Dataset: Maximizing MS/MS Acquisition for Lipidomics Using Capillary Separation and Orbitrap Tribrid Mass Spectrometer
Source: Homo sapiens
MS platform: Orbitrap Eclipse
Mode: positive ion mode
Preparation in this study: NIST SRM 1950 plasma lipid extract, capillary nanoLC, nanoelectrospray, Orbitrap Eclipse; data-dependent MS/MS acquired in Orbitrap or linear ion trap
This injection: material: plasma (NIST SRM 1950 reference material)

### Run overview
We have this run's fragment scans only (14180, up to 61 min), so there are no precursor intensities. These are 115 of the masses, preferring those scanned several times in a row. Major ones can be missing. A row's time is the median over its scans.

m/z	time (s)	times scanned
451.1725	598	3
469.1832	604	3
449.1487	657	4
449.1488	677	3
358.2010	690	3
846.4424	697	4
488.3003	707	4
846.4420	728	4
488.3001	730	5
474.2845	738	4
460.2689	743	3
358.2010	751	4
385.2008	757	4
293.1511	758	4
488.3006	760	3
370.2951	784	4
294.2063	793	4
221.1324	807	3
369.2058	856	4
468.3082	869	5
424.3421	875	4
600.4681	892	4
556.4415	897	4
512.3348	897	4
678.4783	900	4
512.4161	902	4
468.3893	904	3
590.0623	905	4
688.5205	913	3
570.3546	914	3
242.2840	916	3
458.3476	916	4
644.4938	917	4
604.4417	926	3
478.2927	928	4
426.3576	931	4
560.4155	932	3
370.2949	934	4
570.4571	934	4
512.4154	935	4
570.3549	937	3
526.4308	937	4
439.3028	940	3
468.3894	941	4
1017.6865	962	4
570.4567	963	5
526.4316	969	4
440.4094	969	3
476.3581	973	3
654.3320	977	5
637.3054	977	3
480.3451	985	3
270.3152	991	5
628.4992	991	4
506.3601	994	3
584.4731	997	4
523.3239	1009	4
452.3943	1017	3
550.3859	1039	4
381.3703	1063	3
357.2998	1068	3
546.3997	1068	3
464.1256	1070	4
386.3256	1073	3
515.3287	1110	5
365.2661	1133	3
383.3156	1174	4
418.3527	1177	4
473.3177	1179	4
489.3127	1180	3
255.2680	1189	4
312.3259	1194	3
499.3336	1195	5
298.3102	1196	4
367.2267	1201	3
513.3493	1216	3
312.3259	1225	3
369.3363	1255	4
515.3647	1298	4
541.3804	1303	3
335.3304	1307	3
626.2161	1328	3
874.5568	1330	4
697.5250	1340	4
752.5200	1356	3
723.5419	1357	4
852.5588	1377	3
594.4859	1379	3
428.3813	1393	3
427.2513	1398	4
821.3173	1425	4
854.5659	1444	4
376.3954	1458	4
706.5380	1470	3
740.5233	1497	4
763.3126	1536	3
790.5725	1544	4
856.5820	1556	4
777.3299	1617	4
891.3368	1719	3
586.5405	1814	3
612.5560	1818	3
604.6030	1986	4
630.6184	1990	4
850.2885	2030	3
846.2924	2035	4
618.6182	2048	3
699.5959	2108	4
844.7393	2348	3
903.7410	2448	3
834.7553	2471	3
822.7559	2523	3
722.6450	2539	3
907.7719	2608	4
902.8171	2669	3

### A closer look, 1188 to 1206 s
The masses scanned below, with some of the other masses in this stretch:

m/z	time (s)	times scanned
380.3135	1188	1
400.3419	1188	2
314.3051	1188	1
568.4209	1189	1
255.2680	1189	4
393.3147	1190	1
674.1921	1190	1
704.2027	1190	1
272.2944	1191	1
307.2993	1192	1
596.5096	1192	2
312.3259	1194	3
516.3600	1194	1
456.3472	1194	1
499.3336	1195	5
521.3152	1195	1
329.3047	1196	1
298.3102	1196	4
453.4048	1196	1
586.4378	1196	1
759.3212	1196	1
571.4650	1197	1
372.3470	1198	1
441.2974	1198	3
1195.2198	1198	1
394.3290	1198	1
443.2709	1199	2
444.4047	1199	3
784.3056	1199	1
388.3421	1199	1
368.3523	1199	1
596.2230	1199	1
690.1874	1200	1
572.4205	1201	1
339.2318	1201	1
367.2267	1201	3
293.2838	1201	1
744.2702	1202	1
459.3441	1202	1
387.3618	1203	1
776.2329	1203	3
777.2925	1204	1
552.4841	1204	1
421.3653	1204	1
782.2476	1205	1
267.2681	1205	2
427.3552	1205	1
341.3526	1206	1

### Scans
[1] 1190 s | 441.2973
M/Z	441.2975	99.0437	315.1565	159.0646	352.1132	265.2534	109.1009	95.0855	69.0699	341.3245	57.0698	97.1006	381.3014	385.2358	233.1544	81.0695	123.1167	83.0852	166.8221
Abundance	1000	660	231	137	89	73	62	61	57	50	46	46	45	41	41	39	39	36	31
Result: Best ion formula, uncertain: C26H42NaO4+. The call may need more than this one scan. Estimated probability 0.65.
Annotated peaks: m/z 57.0698 C4H9+ | m/z 69.0699 C5H9+ | m/z 81.0695 C6H9+ | m/z 83.0852 C6H11+ | m/z 95.0855 C7H11+ | m/z 97.1006 C7H13+ | m/z 99.0437 C5H7O2+ | m/z 109.1009 C8H13+ | m/z 123.1167 C9H15+ | m/z 159.0646 C7H11O4+ | m/z 315.1565 C17H24NaO4+ | m/z 441.2975 C26H42NaO4+ (precursor)
Ranked candidates for C26H42O4 [M+Na]+: Diisononyl phthalate, CC(C)CCCCCCOC(=O)c1ccccc1C(=O)OCCCCCCC(C)C: 47% | none of these: 53%

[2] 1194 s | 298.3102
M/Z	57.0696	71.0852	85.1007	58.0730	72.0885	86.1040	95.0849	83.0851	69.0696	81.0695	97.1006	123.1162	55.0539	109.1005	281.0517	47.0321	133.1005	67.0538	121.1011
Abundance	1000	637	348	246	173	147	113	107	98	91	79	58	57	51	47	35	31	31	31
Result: The ion is C19H40NO+. Estimated probability 1.00.
Annotated peaks: m/z 55.0539 C4H7+ | m/z 57.0696 C4H9+ | m/z 69.0696 C5H9+ | m/z 71.0852 C5H11+ | m/z 81.0695 C6H9+ | m/z 83.0851 C6H11+ | m/z 85.1007 C6H13+ | m/z 95.0849 C7H11+ | m/z 97.1006 C7H13+ | m/z 109.1005 C8H13+ | m/z 123.1162 C9H15+

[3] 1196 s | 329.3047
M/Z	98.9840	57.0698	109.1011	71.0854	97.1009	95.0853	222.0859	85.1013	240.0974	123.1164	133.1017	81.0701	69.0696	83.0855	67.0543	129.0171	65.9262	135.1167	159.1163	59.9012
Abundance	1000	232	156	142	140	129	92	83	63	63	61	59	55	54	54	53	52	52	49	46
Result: Likely formula C20H40O3 ([M+H]+, ion C20H41O3+). Some main peaks are unassigned, so the spectrum may be mixed.

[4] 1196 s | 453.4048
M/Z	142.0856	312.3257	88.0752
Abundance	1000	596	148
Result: C27H53N2O3+ fits the precursor's mass; [M+H]+ of C27H52N2O3. Structure not assigned.
Annotated peaks: m/z 88.0752 C4H10NO+ | m/z 142.0856 C7H12NO2+ | m/z 312.3257 C20H42NO+

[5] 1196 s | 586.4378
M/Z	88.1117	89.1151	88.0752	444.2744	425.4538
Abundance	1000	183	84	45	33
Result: Low-mass fragments fit 88.1117 C5H14N+, 88.0752 C4H10NO+. Formula: undetermined. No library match.

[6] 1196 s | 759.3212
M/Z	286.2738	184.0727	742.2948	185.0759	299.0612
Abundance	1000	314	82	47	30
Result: Formula candidates: C38H48N4NaO11+ 0.30; C40H47N4O11+ 0.09. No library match.

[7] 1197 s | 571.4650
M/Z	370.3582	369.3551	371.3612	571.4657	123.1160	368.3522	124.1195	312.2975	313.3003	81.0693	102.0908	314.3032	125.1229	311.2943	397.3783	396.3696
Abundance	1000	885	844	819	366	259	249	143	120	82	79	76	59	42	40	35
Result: Low-mass fragments fit 123.1160 C9H15+, 102.0908 C5H12NO+, 81.0693 C6H9+. Formula: undetermined. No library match.

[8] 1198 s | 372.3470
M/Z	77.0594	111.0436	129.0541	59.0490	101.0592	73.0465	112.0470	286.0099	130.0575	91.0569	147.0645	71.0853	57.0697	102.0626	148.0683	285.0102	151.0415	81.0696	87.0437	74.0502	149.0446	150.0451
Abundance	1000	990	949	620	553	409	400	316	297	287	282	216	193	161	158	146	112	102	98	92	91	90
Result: Best ion formula, uncertain: C22H46NO3+. Estimated probability 0.79.
Annotated peaks: m/z 57.0697 C4H9+ | m/z 59.0490 C3H7O+ | m/z 71.0853 C5H11+ | m/z 77.0594 C3H9O2+ | m/z 81.0696 C6H9+ | m/z 87.0437 C4H7O2+ | m/z 101.0592 C5H9O2+ | m/z 111.0436 C6H7O2+ | m/z 129.0541 C6H9O3+

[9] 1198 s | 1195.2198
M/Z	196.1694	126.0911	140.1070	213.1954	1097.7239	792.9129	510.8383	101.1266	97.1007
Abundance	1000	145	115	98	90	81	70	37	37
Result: Low-mass fragments fit 140.1070 C8H14NO+, 126.0911 C7H12NO+. Formula: undetermined. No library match.

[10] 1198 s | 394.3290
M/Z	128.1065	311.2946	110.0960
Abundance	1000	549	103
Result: Best ion formula, uncertain: C22H45NNaO3+. This ion alone may not settle the call. Estimated probability 0.78.
Annotated peaks: m/z 110.0960 C7H12N+ | m/z 128.1065 C7H14NO+ | m/z 311.2946 C20H39O2+ (C2H6NNaO lost)

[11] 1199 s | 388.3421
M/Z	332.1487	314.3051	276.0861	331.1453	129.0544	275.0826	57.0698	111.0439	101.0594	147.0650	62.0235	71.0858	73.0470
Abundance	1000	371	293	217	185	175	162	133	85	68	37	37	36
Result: Best ion formula, uncertain: C22H46NO4+. The call may need more than this one scan.

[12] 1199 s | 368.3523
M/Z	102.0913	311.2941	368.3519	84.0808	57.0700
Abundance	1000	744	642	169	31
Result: Best ion formula, uncertain: C23H46NO2+. Estimated probability 0.80.
Annotated peaks: m/z 84.0808 C5H10N+ | m/z 102.0913 C5H12NO+ | m/z 311.2941 C20H39O2+ (C3H7N lost) | m/z 368.3519 C23H46NO2+ (precursor)

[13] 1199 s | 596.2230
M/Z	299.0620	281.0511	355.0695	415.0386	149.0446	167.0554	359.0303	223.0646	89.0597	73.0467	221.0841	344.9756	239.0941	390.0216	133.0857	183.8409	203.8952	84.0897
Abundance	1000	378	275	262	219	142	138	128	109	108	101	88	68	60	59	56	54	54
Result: Low-mass fragments fit 133.0857 C6H13O3+, 89.0597 C4H9O2+. Formula: undetermined. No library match.

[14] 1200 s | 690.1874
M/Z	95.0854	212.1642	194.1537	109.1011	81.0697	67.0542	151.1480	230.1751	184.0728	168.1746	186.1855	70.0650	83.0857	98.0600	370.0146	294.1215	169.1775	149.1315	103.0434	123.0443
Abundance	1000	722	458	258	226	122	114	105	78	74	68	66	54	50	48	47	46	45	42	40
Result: Formula candidates: C28H36NO19+ 0.87. Assuming C28H36NO19+: peaks explained: 230.1751 C12H24NO3+, 212.1642 C12H22NO2+, 194.1537 C12H20NO+, 186.1855 C11H24NO+, 168.1746 C11H22N+, 151.1480 C11H19+, 149.1315 C11H17+, 123.0443 C7H7O2+, 109.1011 C8H13+, 95.0854 C7H11+, 83.0857 C6H11+, 81.0697 C6H9+, 67.0542 C5H7+. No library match.

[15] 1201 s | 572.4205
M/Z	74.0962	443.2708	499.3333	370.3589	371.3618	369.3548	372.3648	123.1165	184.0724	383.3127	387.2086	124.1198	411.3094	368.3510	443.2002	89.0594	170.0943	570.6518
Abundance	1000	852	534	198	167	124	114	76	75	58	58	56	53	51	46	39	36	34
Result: Low-mass fragments fit 123.1165 C9H15+, 74.0962 C4H12N+. Formula: undetermined. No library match.

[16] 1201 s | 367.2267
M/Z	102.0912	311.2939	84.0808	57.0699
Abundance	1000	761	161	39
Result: Low-mass fragments fit 102.0912 C5H12NO+, 84.0808 C5H10N+. Formula: undetermined. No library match.

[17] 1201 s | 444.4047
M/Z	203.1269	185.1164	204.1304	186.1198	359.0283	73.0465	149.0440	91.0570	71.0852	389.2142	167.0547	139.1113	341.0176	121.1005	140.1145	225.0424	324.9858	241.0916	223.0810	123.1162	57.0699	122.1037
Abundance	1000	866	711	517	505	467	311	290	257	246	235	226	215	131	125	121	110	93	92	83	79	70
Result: Likely formula C26H50O4 ([M+NH4]+, ion C26H54NO4+). Some main peaks are unassigned, so the spectrum may be mixed.

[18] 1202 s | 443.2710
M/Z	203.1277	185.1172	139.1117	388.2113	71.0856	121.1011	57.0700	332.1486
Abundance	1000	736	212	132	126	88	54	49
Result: Low-mass fragments fit 139.1117 C9H15O+, 121.1011 C9H13+, 71.0856 C5H11+, 57.0700 C4H9+. Formula: undetermined. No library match.

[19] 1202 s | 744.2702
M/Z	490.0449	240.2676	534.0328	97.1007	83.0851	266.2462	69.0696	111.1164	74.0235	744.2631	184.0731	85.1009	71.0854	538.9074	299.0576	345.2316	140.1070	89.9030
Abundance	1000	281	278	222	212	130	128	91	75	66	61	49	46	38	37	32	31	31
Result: Best ion formula, uncertain: C33H46NO18+. This scan alone may not settle the call. Estimated probability 0.80.
Annotated peaks: m/z 69.0696 C5H9+ | m/z 71.0854 C5H11+ | m/z 83.0851 C6H11+ | m/z 85.1009 C6H13+ | m/z 97.1007 C7H13+ | m/z 111.1164 C8H15+ | m/z 240.2676 C16H34N+ | m/z 266.2462 C17H32NO+ | m/z 490.0449 C17H16NO16+ | m/z 534.0328 C18H16NO18+ | m/z 744.2631 C33H46NO18+ (precursor)

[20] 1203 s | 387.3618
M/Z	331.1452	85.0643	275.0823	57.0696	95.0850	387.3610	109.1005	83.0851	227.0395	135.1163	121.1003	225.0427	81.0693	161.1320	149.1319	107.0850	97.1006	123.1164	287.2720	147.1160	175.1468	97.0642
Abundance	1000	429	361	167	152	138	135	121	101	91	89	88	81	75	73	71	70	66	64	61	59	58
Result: Best ion formula, uncertain: C27H47O+.

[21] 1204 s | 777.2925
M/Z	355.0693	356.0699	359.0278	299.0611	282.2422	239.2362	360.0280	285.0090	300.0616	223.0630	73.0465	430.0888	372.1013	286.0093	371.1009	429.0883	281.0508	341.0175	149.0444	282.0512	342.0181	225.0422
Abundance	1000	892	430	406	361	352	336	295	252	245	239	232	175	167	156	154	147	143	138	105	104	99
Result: Low-mass fragments fit 149.0444 C5H9O5+. Formula: undetermined. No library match.

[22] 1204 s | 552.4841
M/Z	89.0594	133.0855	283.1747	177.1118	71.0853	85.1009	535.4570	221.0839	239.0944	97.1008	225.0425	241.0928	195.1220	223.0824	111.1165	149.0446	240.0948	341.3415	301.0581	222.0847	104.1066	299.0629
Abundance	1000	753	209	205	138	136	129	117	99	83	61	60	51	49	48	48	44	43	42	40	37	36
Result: [M+NH4]+ of C30H62O7; a weak lead is CCCCCCCCCCCCCCCCCCOCCOCCOCCOCCOCCOCCO or something close to it. Estimated probability 0.63.
Annotated peaks: m/z 71.0853 C5H11+ | m/z 85.1009 C6H13+ | m/z 97.1008 C7H13+ | m/z 111.1165 C8H15+ | m/z 149.0446 C5H9O5+ | m/z 195.1220 C8H19O5+ | m/z 283.1747 C12H27O7+ | m/z 535.4570 C30H63O7+ (NH3 lost)

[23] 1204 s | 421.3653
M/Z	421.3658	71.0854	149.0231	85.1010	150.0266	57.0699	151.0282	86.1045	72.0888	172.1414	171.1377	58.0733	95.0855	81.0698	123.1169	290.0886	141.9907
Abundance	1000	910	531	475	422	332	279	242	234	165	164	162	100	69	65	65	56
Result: Low-mass fragments fit 171.1377 C10H19O2+, 123.1169 C9H15+, 95.0855 C7H11+, 85.1010 C6H13+, 81.0698 C6H9+, 71.0854 C5H11+, 57.0699 C4H9+. Formula: undetermined. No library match.

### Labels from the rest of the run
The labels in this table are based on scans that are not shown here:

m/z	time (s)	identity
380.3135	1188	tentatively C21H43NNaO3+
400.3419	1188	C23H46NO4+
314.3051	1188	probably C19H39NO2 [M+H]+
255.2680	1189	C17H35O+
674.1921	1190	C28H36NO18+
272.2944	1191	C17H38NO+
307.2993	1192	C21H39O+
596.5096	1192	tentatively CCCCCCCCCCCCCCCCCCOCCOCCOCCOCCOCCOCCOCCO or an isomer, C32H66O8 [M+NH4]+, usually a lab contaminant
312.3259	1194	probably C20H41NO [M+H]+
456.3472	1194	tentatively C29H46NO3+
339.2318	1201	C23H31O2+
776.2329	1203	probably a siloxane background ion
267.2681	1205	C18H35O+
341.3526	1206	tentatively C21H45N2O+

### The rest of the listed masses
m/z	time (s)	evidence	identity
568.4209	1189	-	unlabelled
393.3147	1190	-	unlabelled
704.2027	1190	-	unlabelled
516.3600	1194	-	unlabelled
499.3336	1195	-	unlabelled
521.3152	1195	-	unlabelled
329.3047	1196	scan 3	probably C20H40O3 [M+H]+ (the spectrum may be mixed)
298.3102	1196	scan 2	C19H40NO+
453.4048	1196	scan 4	probably C27H52N2O3 [M+H]+
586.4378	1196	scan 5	unlabelled
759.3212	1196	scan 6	unlabelled
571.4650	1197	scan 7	unlabelled
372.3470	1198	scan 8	tentatively C22H46NO3+
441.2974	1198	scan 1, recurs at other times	tentatively C26H42NaO4+ (perhaps background, or a peak's tail)
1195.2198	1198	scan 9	unlabelled
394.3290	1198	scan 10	tentatively C22H45NNaO3+
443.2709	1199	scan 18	unlabelled
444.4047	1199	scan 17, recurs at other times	probably C26H50O4 [M+NH4]+ (the spectrum may be mixed) (perhaps background, or a peak's tail)
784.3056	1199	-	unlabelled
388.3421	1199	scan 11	tentatively C22H46NO4+
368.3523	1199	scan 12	tentatively C23H46NO2+
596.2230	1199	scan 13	unlabelled
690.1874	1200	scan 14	unlabelled
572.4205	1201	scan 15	unlabelled
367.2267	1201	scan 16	unlabelled
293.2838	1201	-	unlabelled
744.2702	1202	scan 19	tentatively C33H46NO18+
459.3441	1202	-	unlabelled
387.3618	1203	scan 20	tentatively C27H47O+
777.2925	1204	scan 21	unlabelled
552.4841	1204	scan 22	tentatively CCCCCCCCCCCCCCCCCCOCCOCCOCCOCCOCCOCCO or an isomer, C30H62O7 [M+NH4]+, usually a lab contaminant
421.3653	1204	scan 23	unlabelled
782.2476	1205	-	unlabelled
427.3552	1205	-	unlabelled